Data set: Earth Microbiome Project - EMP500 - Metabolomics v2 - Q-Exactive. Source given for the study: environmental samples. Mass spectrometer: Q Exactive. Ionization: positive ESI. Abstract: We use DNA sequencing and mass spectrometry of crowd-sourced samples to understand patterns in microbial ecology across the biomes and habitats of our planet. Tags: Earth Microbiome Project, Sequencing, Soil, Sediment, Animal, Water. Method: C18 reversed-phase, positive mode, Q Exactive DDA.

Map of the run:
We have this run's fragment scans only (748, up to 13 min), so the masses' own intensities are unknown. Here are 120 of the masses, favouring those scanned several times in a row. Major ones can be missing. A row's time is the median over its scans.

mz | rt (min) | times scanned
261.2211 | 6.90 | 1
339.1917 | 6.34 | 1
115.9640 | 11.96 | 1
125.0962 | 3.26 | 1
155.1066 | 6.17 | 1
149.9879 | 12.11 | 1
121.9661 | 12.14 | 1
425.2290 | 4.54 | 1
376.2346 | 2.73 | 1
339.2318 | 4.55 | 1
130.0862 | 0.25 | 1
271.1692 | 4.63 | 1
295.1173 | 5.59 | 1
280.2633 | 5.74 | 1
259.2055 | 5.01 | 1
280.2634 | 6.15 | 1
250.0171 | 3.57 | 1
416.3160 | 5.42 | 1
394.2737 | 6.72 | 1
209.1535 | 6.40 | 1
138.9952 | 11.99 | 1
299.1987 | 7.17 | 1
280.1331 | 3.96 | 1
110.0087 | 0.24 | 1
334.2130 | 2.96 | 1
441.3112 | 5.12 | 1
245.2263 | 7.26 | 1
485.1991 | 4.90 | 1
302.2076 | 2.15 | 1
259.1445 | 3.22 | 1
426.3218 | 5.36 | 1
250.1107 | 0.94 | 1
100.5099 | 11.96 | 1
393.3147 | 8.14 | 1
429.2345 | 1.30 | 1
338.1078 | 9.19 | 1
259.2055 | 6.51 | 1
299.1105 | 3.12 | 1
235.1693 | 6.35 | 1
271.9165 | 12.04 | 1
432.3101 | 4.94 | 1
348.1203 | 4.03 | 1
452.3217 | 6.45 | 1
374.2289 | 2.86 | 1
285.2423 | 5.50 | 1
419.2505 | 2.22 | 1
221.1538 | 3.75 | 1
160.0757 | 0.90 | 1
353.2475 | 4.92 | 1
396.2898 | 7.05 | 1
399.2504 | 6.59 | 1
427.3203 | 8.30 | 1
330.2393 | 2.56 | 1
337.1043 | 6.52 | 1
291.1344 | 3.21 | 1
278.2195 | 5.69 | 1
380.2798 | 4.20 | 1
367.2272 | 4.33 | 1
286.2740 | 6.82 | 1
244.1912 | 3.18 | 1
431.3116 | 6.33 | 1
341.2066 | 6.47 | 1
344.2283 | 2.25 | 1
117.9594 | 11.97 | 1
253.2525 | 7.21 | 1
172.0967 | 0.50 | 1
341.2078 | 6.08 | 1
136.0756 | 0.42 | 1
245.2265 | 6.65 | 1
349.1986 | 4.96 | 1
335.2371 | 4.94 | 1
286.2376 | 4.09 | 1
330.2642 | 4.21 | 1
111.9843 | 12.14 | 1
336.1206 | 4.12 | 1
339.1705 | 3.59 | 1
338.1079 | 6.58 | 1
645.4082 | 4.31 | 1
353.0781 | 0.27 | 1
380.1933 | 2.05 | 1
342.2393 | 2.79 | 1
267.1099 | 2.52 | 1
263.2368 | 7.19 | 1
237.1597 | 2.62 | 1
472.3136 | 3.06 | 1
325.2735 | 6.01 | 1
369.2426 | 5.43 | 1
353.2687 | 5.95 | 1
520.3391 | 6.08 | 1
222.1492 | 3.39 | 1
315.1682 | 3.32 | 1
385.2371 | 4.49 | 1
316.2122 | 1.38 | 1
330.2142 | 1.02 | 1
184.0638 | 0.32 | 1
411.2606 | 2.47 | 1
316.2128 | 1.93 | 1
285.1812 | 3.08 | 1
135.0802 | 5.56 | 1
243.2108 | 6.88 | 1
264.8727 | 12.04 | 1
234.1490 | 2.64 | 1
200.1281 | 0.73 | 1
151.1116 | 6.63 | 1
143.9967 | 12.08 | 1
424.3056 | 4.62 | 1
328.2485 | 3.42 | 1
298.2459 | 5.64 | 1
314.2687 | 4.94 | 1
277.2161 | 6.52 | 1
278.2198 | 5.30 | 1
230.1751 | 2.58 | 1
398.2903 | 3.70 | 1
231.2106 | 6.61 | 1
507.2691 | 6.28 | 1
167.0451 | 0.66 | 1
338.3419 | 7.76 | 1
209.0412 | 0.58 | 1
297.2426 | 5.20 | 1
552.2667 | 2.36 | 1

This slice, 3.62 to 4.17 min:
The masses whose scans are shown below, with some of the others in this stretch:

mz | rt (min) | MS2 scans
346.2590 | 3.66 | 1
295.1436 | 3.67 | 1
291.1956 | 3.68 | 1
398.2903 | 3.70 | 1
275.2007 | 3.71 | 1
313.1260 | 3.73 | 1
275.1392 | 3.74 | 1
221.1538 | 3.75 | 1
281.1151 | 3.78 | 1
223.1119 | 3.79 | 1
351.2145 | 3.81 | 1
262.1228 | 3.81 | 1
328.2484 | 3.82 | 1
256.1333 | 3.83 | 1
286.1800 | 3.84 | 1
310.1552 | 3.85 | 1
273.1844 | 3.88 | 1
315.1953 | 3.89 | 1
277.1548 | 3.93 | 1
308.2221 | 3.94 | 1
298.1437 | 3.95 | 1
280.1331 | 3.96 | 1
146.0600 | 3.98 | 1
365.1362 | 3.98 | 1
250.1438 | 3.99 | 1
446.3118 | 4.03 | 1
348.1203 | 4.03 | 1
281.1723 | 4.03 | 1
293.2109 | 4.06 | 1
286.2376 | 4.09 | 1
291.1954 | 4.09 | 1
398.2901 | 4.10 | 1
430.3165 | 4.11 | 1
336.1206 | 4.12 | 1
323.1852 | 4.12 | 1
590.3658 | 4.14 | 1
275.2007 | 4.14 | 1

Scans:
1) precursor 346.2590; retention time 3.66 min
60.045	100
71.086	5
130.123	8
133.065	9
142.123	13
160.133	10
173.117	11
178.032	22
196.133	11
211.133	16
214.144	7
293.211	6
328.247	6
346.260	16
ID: Ion C18H36NO5+, likely [M+H]+ of C18H35NO5; structure open. This scan alone may not settle the call. Confidence 0.88.
Annotated peaks:
346.260: C18H36NO5+ (precursor)
293.211: C18H29O3+ loss of 2 H2O + NH3
214.144: C11H20NO3+
173.117: C9H17O3+
160.133: C8H18NO2+
142.123: C8H16NO+
133.065: C9H9O+
130.123: C7H16NO+
71.086: C5H11+
60.045: C2H6NO+
Candidates for C18H35NO5 [M+H]+, with the chance of each:
Broussonetine D, O=C(CCCCO)CCCCCCCCC1NC(CO)C(O)C1O: 0.07
Broussonetine C, O=C(CCCO)CCCCCCCCCC1NC(CO)C(O)C1O: 0.06
other: 0.87

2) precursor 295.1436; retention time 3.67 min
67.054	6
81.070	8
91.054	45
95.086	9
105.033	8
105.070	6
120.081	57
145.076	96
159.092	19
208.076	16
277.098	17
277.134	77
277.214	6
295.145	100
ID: Ion formula probably C18H19N2O2+. Confidence 0.59.
Annotated peaks:
295.145: C18H19N2O2+ (precursor)
277.134: C18H17N2O+ loss of H2O
208.076: C14H10NO+ loss of C4H9NO
159.092: C10H11N2+
145.076: C9H9N2+
120.081: C8H10N+
105.070: C8H9+
105.033: C7H5O+
95.086: C7H11+
91.054: C7H7+
81.070: C6H9+
67.054: C5H7+

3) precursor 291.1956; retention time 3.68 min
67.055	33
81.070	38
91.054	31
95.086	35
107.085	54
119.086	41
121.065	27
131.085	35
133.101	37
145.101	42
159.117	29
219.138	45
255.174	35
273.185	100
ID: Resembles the [M+H-2H2O]+ spectrum of FA 18:2;O3 (m/z 293.2111); the precursor differs by -H2. Ion formula C18H27O3+. The link is tentative.
Annotated peaks:
273.185: C18H25O2+ loss of H2O
255.174: C18H23O+ loss of 2 H2O
159.117: C12H15+
145.101: C11H13+
133.101: C10H13+
131.085: C10H11+
121.065: C8H9O+
119.086: C9H11+
107.085: C8H11+
95.086: C7H11+
91.054: C7H7+
81.070: C6H9+
67.055: C5H7+

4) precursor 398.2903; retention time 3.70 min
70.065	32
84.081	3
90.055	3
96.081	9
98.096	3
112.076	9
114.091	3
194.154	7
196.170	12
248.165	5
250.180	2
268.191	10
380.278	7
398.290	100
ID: Ion formula probably C22H40NO5+. Confidence 0.74.
Annotated peaks:
398.290: C22H40NO5+ (precursor)
268.191: C15H26NO3+
250.180: C15H24NO2+
196.170: C12H22NO+
194.154: C12H20NO+
114.091: C6H12NO+
112.076: C6H10NO+
98.096: C6H12N+
96.081: C6H10N+
90.055: C3H8NO2+
84.081: C5H10N+
70.065: C4H8N+

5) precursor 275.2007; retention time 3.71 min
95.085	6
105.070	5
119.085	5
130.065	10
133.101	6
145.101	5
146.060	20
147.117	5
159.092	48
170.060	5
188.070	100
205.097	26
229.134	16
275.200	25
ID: Ion formula C18H27O2+; adduct and structure open. This scan alone may not settle the call. Some main peaks are unassigned, so the spectrum may be mixed.

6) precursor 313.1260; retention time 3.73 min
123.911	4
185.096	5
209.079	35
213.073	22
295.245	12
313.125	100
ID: Ion C13H22NaO7+, likely [M+Na]+ of C13H22O7; structure open. Confidence 0.76.
Annotated peaks:
313.125: C13H22NaO7+ (precursor)
213.073: C8H14NaO5+
209.079: C9H14NaO4+
Candidates for C13H22O7 [M+Na]+, with the chance of each:
COC(=O)CC(C)OC(=O)CC(C)OC(=O)CC(C)O: 0.33
CCCC(=O)OCC(O)C1OC2OC(C)(C)OC2C1O: 0.03
other: 0.64

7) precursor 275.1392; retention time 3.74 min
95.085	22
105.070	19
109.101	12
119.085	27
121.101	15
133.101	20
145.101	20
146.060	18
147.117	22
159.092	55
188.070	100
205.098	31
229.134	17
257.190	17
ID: Ion C15H19N2O3+, likely [M+H]+ of C15H18N2O3; structure open. Confidence 0.97.
Annotated peaks:
229.134: C14H17N2O+ loss of CH2O2
205.098: C11H13N2O2+ loss of C4H6O
188.070: C11H10NO2+ loss of C4H9NO
159.092: C10H11N2+
147.117: C11H15+
146.060: C9H8NO+
145.101: C11H13+
133.101: C10H13+
121.101: C9H13+
119.085: C9H11+
109.101: C8H13+
105.070: C8H9+
95.085: C7H11+
Candidates for C15H18N2O3 [M+H]+, with the chance of each:
C4:0 N-Acyl Tryptophan, CCCC(=O)NC(Cc1c[nH]c2ccccc12)C(=O)O (in silico): 0.12
3-(1H-indol-3-yl)-2-(2-methylpropanamido)propanoic acid, CC(C)C(=O)NC(Cc1c[nH]c2ccccc12)C(=O)O: 0.05
other: 0.83

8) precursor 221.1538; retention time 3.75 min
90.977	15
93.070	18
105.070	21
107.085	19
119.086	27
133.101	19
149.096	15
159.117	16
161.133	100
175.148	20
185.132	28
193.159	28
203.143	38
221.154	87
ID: Ion C14H21O2+, likely [M+H]+ of C14H20O2; structure open. Confidence 0.83.
Annotated peaks:
221.154: C14H21O2+ (precursor)
203.143: C14H19O+ loss of H2O
193.159: C13H21O+ loss of CO
185.132: C14H17+ loss of 2 H2O
175.148: C13H19+ loss of CH2O2
161.133: C12H17+ loss of C2H4O2
159.117: C12H15+ loss of C2H6O2
149.096: C10H13O+ loss of C4H8O
133.101: C10H13+ loss of C4H8O2
119.086: C9H11+
107.085: C8H11+
105.070: C8H9+
93.070: C7H9+

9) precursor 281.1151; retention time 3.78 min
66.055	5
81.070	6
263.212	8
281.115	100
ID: Ion formula probably C16H18NaO3+. This ion alone may not settle the call.

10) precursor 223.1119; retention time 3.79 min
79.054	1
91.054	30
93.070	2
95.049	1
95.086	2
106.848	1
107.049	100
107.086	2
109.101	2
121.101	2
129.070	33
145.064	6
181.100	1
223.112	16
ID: Ion formula C16H15O+; adduct and structure open. Confidence 1.00.
Annotated peaks:
223.112: C16H15O+ (precursor)
145.064: C10H9O+ loss of C6H6
129.070: C10H9+ loss of C6H6O
107.049: C7H7O+
91.054: C7H7+

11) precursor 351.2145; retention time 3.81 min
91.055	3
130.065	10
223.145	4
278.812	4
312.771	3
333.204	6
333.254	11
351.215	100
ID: Ion formula probably C18H32NaO5+. This ion alone may not settle the call.

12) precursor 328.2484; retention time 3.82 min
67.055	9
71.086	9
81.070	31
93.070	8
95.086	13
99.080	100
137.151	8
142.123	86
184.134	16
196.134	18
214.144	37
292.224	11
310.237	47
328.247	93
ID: Ion formula C18H34NO4+; adduct and structure open. Confidence 0.97.
Annotated peaks:
328.247: C18H34NO4+ (precursor)
310.237: C18H32NO3+ loss of H2O
214.144: C11H20NO3+
196.134: C11H18NO2+
184.134: C10H18NO2+
142.123: C8H16NO+
99.080: C6H11O+
95.086: C7H11+
93.070: C7H9+
81.070: C6H9+
71.086: C5H11+
67.055: C5H7+

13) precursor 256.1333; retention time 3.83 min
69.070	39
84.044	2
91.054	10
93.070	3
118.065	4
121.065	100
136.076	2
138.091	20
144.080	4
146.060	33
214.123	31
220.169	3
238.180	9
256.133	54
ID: Ion C16H18NO2+, likely [M+H]+ of C16H17NO2; structure open. Confidence 0.82.
Annotated peaks:
256.133: C16H18NO2+ (precursor)
214.123: C14H16NO+ loss of C2H2O
146.060: C9H8NO+
138.091: C8H12NO+
121.065: C8H9O+
118.065: C8H8N+
91.054: C7H7+
69.070: C5H9+
Candidates for C16H17NO2 [M+H]+, with the chance of each:
N-[2-(4-hydroxyphenyl)ethyl]-2-phenylacetamide, O=C(Cc1ccccc1)NCCc1ccc(O)cc1: 0.45
other: 0.55

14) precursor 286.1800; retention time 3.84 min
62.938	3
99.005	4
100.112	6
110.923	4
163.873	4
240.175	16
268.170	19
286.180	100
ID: Ion formula C18H24NO2+; adduct and structure open. Confidence 0.96.
Annotated peaks:
286.180: C18H24NO2+ (precursor)
268.170: C18H22NO+ loss of H2O
240.175: C17H22N+ loss of CH2O2
100.112: C6H14N+
Candidates for C18H23NO2 [M+H]+, with the chance of each:
CN1C2Cc3ccccc3C3CC1(C)C(C)(C(=O)O)CC32: 0.05
[5-hexyl-2-(2-phenylethenyl)-1,3-oxazol-4-yl]methanol, CCCCCCc1oc(C=Cc2ccccc2)nc1CO: 0.04
Cc1ccc(C2=C(CCCC(=O)O)N3CCC2CC3)cc1 (in silico): 0.04
other: 0.87

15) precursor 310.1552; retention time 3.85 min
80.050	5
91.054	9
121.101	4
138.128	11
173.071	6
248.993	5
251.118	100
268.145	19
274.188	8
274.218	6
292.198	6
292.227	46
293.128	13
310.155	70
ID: Ion C18H20N3O2+, likely [M+H]+ of C18H19N3O2; structure open. Confidence 0.88.
Annotated peaks:
310.155: C18H20N3O2+ (precursor)
293.128: C18H17N2O2+ loss of NH3
268.145: C16H18N3O+ loss of C2H2O
251.118: C16H15N2O+ loss of C2H5NO
173.071: C10H9N2O+
121.101: C9H13+
91.054: C7H7+
80.050: C5H6N+
Candidates for C18H19N3O2 [M+H]+, with the chance of each:
COc1ccc2[nH]c(-c3cccnc3)c(CCNC(C)=O)c2c1: 0.04
COc1ccc2[nH]c(-c3ccccc3)c(CCNC(C)=O)c2n1: 0.03
COc1cnc2[nH]c(-c3ccccc3)c(CCNC(C)=O)c2c1: 0.03
other: 0.90

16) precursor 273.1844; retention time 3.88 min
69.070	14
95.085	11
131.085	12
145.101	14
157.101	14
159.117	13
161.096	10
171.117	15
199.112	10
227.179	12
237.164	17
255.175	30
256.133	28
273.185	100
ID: Ion formula C18H25O2+; adduct and structure open. Confidence 0.99.
Annotated peaks:
273.185: C18H25O2+ (precursor)
237.164: C18H21+ loss of 2 H2O
227.179: C17H23+ loss of CH2O2
199.112: C14H15O+ loss of C4H10O
171.117: C13H15+
161.096: C11H13O+
159.117: C12H15+
157.101: C12H13+
145.101: C11H13+
131.085: C10H11+
95.085: C7H11+
69.070: C5H9+

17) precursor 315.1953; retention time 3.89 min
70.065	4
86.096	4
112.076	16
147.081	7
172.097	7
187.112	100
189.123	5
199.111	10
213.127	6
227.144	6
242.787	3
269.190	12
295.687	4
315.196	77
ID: Ion C20H27O3+, likely [M+H]+ of C20H26O3; structure open. Confidence 0.92.
Annotated peaks:
315.196: C20H27O3+ (precursor)
269.190: C19H25O+ loss of CH2O2
227.144: C16H19O+ loss of C4H8O2
213.127: C15H17O+
199.111: C14H15O+
187.112: C13H15O+
147.081: C10H11O+

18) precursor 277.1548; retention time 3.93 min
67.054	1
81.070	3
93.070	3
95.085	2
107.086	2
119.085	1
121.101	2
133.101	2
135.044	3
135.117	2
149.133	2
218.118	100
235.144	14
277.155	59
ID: Ion C15H21N2O3+, likely [M+H]+ of C15H20N2O3; structure open. Confidence 0.84.
Annotated peaks:
277.155: C15H21N2O3+ (precursor)
235.144: C13H19N2O2+ loss of C2H2O
218.118: C13H16NO2+ loss of C2H5NO

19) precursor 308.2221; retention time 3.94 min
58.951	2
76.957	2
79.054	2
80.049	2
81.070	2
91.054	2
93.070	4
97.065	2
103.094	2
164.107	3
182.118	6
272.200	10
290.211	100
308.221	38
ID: Ion formula C18H30NO3+; adduct and structure open. Confidence 1.00.
Annotated peaks:
308.221: C18H30NO3+ (precursor)
290.211: C18H28NO2+ loss of H2O
272.200: C18H26NO+ loss of 2 H2O
182.118: C10H16NO2+
93.070: C7H9+
Candidates for C18H29NO3 [M+H]+, with the chance of each:
O=C(O)CC1(CN2CC3(CCCCC3)CC2=O)CCCCC1: 0.18
other: 0.82

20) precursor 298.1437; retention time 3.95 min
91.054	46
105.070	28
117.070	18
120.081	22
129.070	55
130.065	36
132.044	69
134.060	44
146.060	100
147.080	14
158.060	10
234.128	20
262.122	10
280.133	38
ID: Ion C18H20NO3+, likely [M+H]+ of C18H19NO3; structure open. Confidence 0.92.
Annotated peaks:
280.133: C18H18NO2+ loss of H2O
262.122: C18H16NO+ loss of 2 H2O
234.128: C17H16N+ loss of CH2O2 + H2O
158.060: C10H8NO+
147.080: C10H11O+
146.060: C9H8NO+
134.060: C8H8NO+
132.044: C8H6NO+
130.065: C9H8N+
129.070: C10H9+
120.081: C8H10N+
117.070: C9H9+
105.070: C8H9+
91.054: C7H7+

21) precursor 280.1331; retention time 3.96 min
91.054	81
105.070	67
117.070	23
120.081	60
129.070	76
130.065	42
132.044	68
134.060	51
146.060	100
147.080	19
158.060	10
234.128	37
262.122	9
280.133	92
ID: Elutes with scan 20, and the two masses fit one molecule, C18H19NO3, as [M+H]+ there and [M+H-H2O]+ here. The ion is then C18H18NO2+.
Annotated peaks:
280.133: C18H18NO2+ (precursor)
262.122: C18H16NO+ loss of H2O
234.128: C17H16N+ loss of CH2O2
158.060: C10H8NO+
147.080: C10H11O+
146.060: C9H8NO+
134.060: C8H8NO+
132.044: C8H6NO+
130.065: C9H8N+
129.070: C10H9+
120.081: C8H10N+
117.070: C9H9+
105.070: C8H9+
91.054: C7H7+

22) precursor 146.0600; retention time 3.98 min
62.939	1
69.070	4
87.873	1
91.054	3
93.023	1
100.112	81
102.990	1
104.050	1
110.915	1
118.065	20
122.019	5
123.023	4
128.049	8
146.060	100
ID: Ion formula C9H8NO+; adduct and structure open.

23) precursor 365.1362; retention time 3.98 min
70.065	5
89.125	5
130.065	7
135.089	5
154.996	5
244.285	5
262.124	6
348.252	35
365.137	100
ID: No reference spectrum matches. No confident formula. Low-mass fragments fit 130.065 C9H8N+, 70.065 C4H8N+. Possible markers: 130.065 (indole methylene), 70.065 (proline immonium).

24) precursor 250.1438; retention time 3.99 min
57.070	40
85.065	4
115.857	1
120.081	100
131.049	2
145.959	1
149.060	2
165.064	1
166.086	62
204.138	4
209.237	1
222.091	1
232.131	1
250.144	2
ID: Ion formula C14H20NO3+; adduct and structure open. Confidence 1.00.
Annotated peaks:
250.144: C14H20NO3+ (precursor)
204.138: C13H18NO+ loss of CH2O2
166.086: C9H12NO2+ loss of C5H8O
120.081: C8H10N+
57.070: C4H9+

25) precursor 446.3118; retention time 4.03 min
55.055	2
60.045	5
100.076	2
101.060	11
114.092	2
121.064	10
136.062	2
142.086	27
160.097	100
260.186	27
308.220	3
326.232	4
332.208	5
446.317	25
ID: Ion formula probably C23H44NO7+. Confidence 0.50.
Annotated peaks:
260.186: C13H26NO4+
160.097: C7H14NO3+
142.086: C7H12NO2+
121.064: C8H9O+
101.060: C5H9O2+
60.045: C2H6NO+
Candidates for C23H43NO7 [M+H]+, with the chance of each:
CCC1CCC(C)C(OC2C(C)CC(C)C(OC3OCC(C)(O)C(NC)C3O)C2O)O1: 0.19
other: 0.81

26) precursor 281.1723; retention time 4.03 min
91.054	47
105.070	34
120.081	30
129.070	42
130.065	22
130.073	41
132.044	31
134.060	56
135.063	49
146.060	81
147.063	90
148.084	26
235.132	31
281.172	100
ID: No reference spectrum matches. No confident formula. Precursor loses C2H6O to 235.132. Low-mass fragments fit 130.065 C9H8N+, 120.081 C8H10N+. Possible markers: 130.065 (indole methylene), 120.081 (phenylalanine immonium).

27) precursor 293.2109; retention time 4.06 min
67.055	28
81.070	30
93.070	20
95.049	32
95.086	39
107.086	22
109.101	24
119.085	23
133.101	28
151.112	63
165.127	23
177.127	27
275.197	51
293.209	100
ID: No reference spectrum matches. No confident formula. Low-mass fragments fit 165.127 C11H17O+, 151.112 C10H15O+, 133.101 C10H13+, 119.085 C9H11+, 109.101 C8H13+, 107.086 C8H11+, 95.086 C7H11+, 95.049 C6H7O+, 93.070 C7H9+, 81.070 C6H9+, 67.055 C5H7+.

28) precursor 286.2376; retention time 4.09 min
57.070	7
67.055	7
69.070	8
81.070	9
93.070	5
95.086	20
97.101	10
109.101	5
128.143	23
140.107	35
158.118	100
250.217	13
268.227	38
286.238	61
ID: Ion formula C16H32NO3+; adduct and structure open. Confidence 0.99.
Annotated peaks:
286.238: C16H32NO3+ (precursor)
268.227: C16H30NO2+ loss of H2O
250.217: C16H28NO+ loss of 2 H2O
158.118: C8H16NO2+
140.107: C8H14NO+
128.143: C8H18N+
109.101: C8H13+
97.101: C7H13+
95.086: C7H11+
93.070: C7H9+
81.070: C6H9+
69.070: C5H9+
67.055: C5H7+
57.070: C4H9+

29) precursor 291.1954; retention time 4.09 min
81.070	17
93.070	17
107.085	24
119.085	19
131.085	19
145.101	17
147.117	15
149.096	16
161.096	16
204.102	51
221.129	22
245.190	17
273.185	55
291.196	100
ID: Ion formula C18H27O3+; adduct and structure open. Confidence 1.00.
Annotated peaks:
291.196: C18H27O3+ (precursor)
273.185: C18H25O2+ loss of H2O
245.190: C17H25O+ loss of CH2O2
161.096: C11H13O+
149.096: C10H13O+
147.117: C11H15+
145.101: C11H13+
131.085: C10H11+
119.085: C9H11+
107.085: C8H11+
93.070: C7H9+
81.070: C6H9+
Candidates, with the chance of each:
Ecklonialactone A, CCC1OC(=O)CCCCC=CCC=CC2C1CC1OC12 as [M+H]+: 0.06
9-J1-PhytoP, CCC1C(=O)C=CC1C=CC(O)CCCCCCCC(=O)O as [M+H-H2O]+: 0.04
other: 0.90

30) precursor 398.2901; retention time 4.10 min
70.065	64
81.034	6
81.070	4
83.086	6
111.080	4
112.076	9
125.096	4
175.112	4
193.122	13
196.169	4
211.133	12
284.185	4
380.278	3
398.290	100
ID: Ion C22H40NO5+, likely [M+H]+ of C22H39NO5; structure open. Confidence 0.77.
Annotated peaks:
398.290: C22H40NO5+ (precursor)
284.185: C15H26NO4+
211.133: C12H19O3+
196.169: C12H22NO+
193.122: C12H17O2+
175.112: C12H15O+
125.096: C8H13O+
112.076: C6H10NO+
111.080: C7H11O+
83.086: C6H11+
81.070: C6H9+
81.034: C5H5O+
70.065: C4H8N+

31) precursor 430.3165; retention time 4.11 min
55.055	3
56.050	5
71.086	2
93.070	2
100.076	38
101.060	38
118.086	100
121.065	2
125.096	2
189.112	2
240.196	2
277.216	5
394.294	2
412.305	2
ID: Best formula C23H43NO6 as [M+H]+; not identified further.
Annotated peaks:
118.086: C5H12NO2+
101.060: C5H9O2+
100.076: C5H10NO+
56.050: C3H6N+

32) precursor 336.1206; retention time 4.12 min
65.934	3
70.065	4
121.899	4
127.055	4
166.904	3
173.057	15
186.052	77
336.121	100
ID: Ion formula probably C18H19NNaO4+. Confidence 0.75.
Annotated peaks:
336.121: C18H19NNaO4+ (precursor)
186.052: C9H9NNaO2+
173.057: C9H10NaO2+
127.055: C10H7+
70.065: C4H8N+

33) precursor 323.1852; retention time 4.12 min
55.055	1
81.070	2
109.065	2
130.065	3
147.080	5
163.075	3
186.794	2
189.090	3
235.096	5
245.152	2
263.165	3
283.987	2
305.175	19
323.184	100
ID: Ion C18H27O5+, likely [M+H]+ of C18H26O5; structure open. Confidence 0.81.
Annotated peaks:
323.184: C18H27O5+ (precursor)
305.175: C18H25O4+ loss of H2O
263.165: C16H23O3+ loss of C2H4O2
235.096: C13H15O4+ loss of C5H12O
163.075: C10H11O2+
147.080: C10H11O+
109.065: C7H9O+
81.070: C6H9+
55.055: C4H7+

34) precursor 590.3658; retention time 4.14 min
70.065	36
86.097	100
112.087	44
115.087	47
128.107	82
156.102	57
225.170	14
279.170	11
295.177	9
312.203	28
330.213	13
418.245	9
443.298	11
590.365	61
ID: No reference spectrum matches. No confident formula. Low-mass fragments fit 156.102 C8H14NO2+, 128.107 C7H14NO+, 115.087 C5H11N2O+, 112.087 C5H10N3+, 86.097 C5H12N+, 70.065 C4H8N+. Possible markers: 86.097 (leucine or isoleucine immonium), 70.065 (proline immonium).

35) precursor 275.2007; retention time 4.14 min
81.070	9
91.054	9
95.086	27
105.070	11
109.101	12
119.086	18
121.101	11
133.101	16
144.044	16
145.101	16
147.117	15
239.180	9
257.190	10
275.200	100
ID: Ion formula C18H27O2+; adduct and structure open. Confidence 1.00. Class: Fatty Acyls.
Annotated peaks:
275.200: C18H27O2+ (precursor)
257.190: C18H25O+ loss of H2O
239.180: C18H23+ loss of 2 H2O
147.117: C11H15+
145.101: C11H13+
133.101: C10H13+
121.101: C9H13+
119.086: C9H11+
109.101: C8H13+
105.070: C8H9+
95.086: C7H11+
91.054: C7H7+
81.070: C6H9+

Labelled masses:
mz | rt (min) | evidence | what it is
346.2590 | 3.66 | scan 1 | probably C18H35NO5 [M+H]+
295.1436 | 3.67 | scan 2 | tentatively C18H19N2O2+
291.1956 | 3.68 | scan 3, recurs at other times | C18H27O3+ (perhaps background, or a peak's tail)
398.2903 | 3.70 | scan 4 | tentatively C22H40NO5+
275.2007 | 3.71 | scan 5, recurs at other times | probably C18H27O2+ (the spectrum may be mixed) (perhaps background, or a peak's tail)
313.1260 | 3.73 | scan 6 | probably C13H22O7 [M+Na]+
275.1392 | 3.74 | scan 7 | probably C15H18N2O3 [M+H]+
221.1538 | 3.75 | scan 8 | probably C14H20O2 [M+H]+
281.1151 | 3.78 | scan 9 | tentatively C16H18NaO3+
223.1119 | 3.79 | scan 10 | C16H15O+
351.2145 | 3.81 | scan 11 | tentatively C18H32NaO5+
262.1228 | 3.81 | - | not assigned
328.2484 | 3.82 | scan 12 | C18H34NO4+
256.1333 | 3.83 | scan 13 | probably C16H17NO2 [M+H]+
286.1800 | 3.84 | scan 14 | C18H24NO2+
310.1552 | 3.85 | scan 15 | probably C18H19N3O2 [M+H]+
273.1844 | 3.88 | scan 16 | C18H25O2+
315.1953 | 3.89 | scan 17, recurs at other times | probably C20H26O3 [M+H]+ (perhaps background, or a peak's tail)
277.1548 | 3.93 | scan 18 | probably C15H20N2O3 [M+H]+
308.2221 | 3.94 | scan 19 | C18H30NO3+
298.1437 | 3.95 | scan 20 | probably C18H19NO3 [M+H]+
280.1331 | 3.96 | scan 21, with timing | probably [M+H-H2O]+ of the molecule that gives 298.1437 (C18H19NO3)
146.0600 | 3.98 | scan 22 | probably C9H8NO+
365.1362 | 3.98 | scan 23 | not assigned
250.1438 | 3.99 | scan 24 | C14H20NO3+
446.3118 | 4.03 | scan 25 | tentatively C23H44NO7+
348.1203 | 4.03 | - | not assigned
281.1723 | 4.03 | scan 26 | not assigned
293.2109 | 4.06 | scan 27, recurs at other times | not assigned (perhaps background, or a peak's tail)
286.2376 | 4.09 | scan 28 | C16H32NO3+
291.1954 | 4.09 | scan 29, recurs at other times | C18H27O3+ (perhaps background, or a peak's tail)
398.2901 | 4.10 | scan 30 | probably C22H39NO5 [M+H]+
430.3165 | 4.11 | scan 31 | probably C23H43NO6 [M+H]+
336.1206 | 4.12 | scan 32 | tentatively C18H19NNaO4+
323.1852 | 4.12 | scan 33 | probably C18H26O5 [M+H]+
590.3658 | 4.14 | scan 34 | not assigned
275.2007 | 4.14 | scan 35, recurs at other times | C18H27O2+ (perhaps background, or a peak's tail)

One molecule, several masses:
- At 3.95 min, 2 masses probably come from one molecule, C18H19NO3: 298.1437 [M+H]+ and 280.1331 [M+H-H2O]+.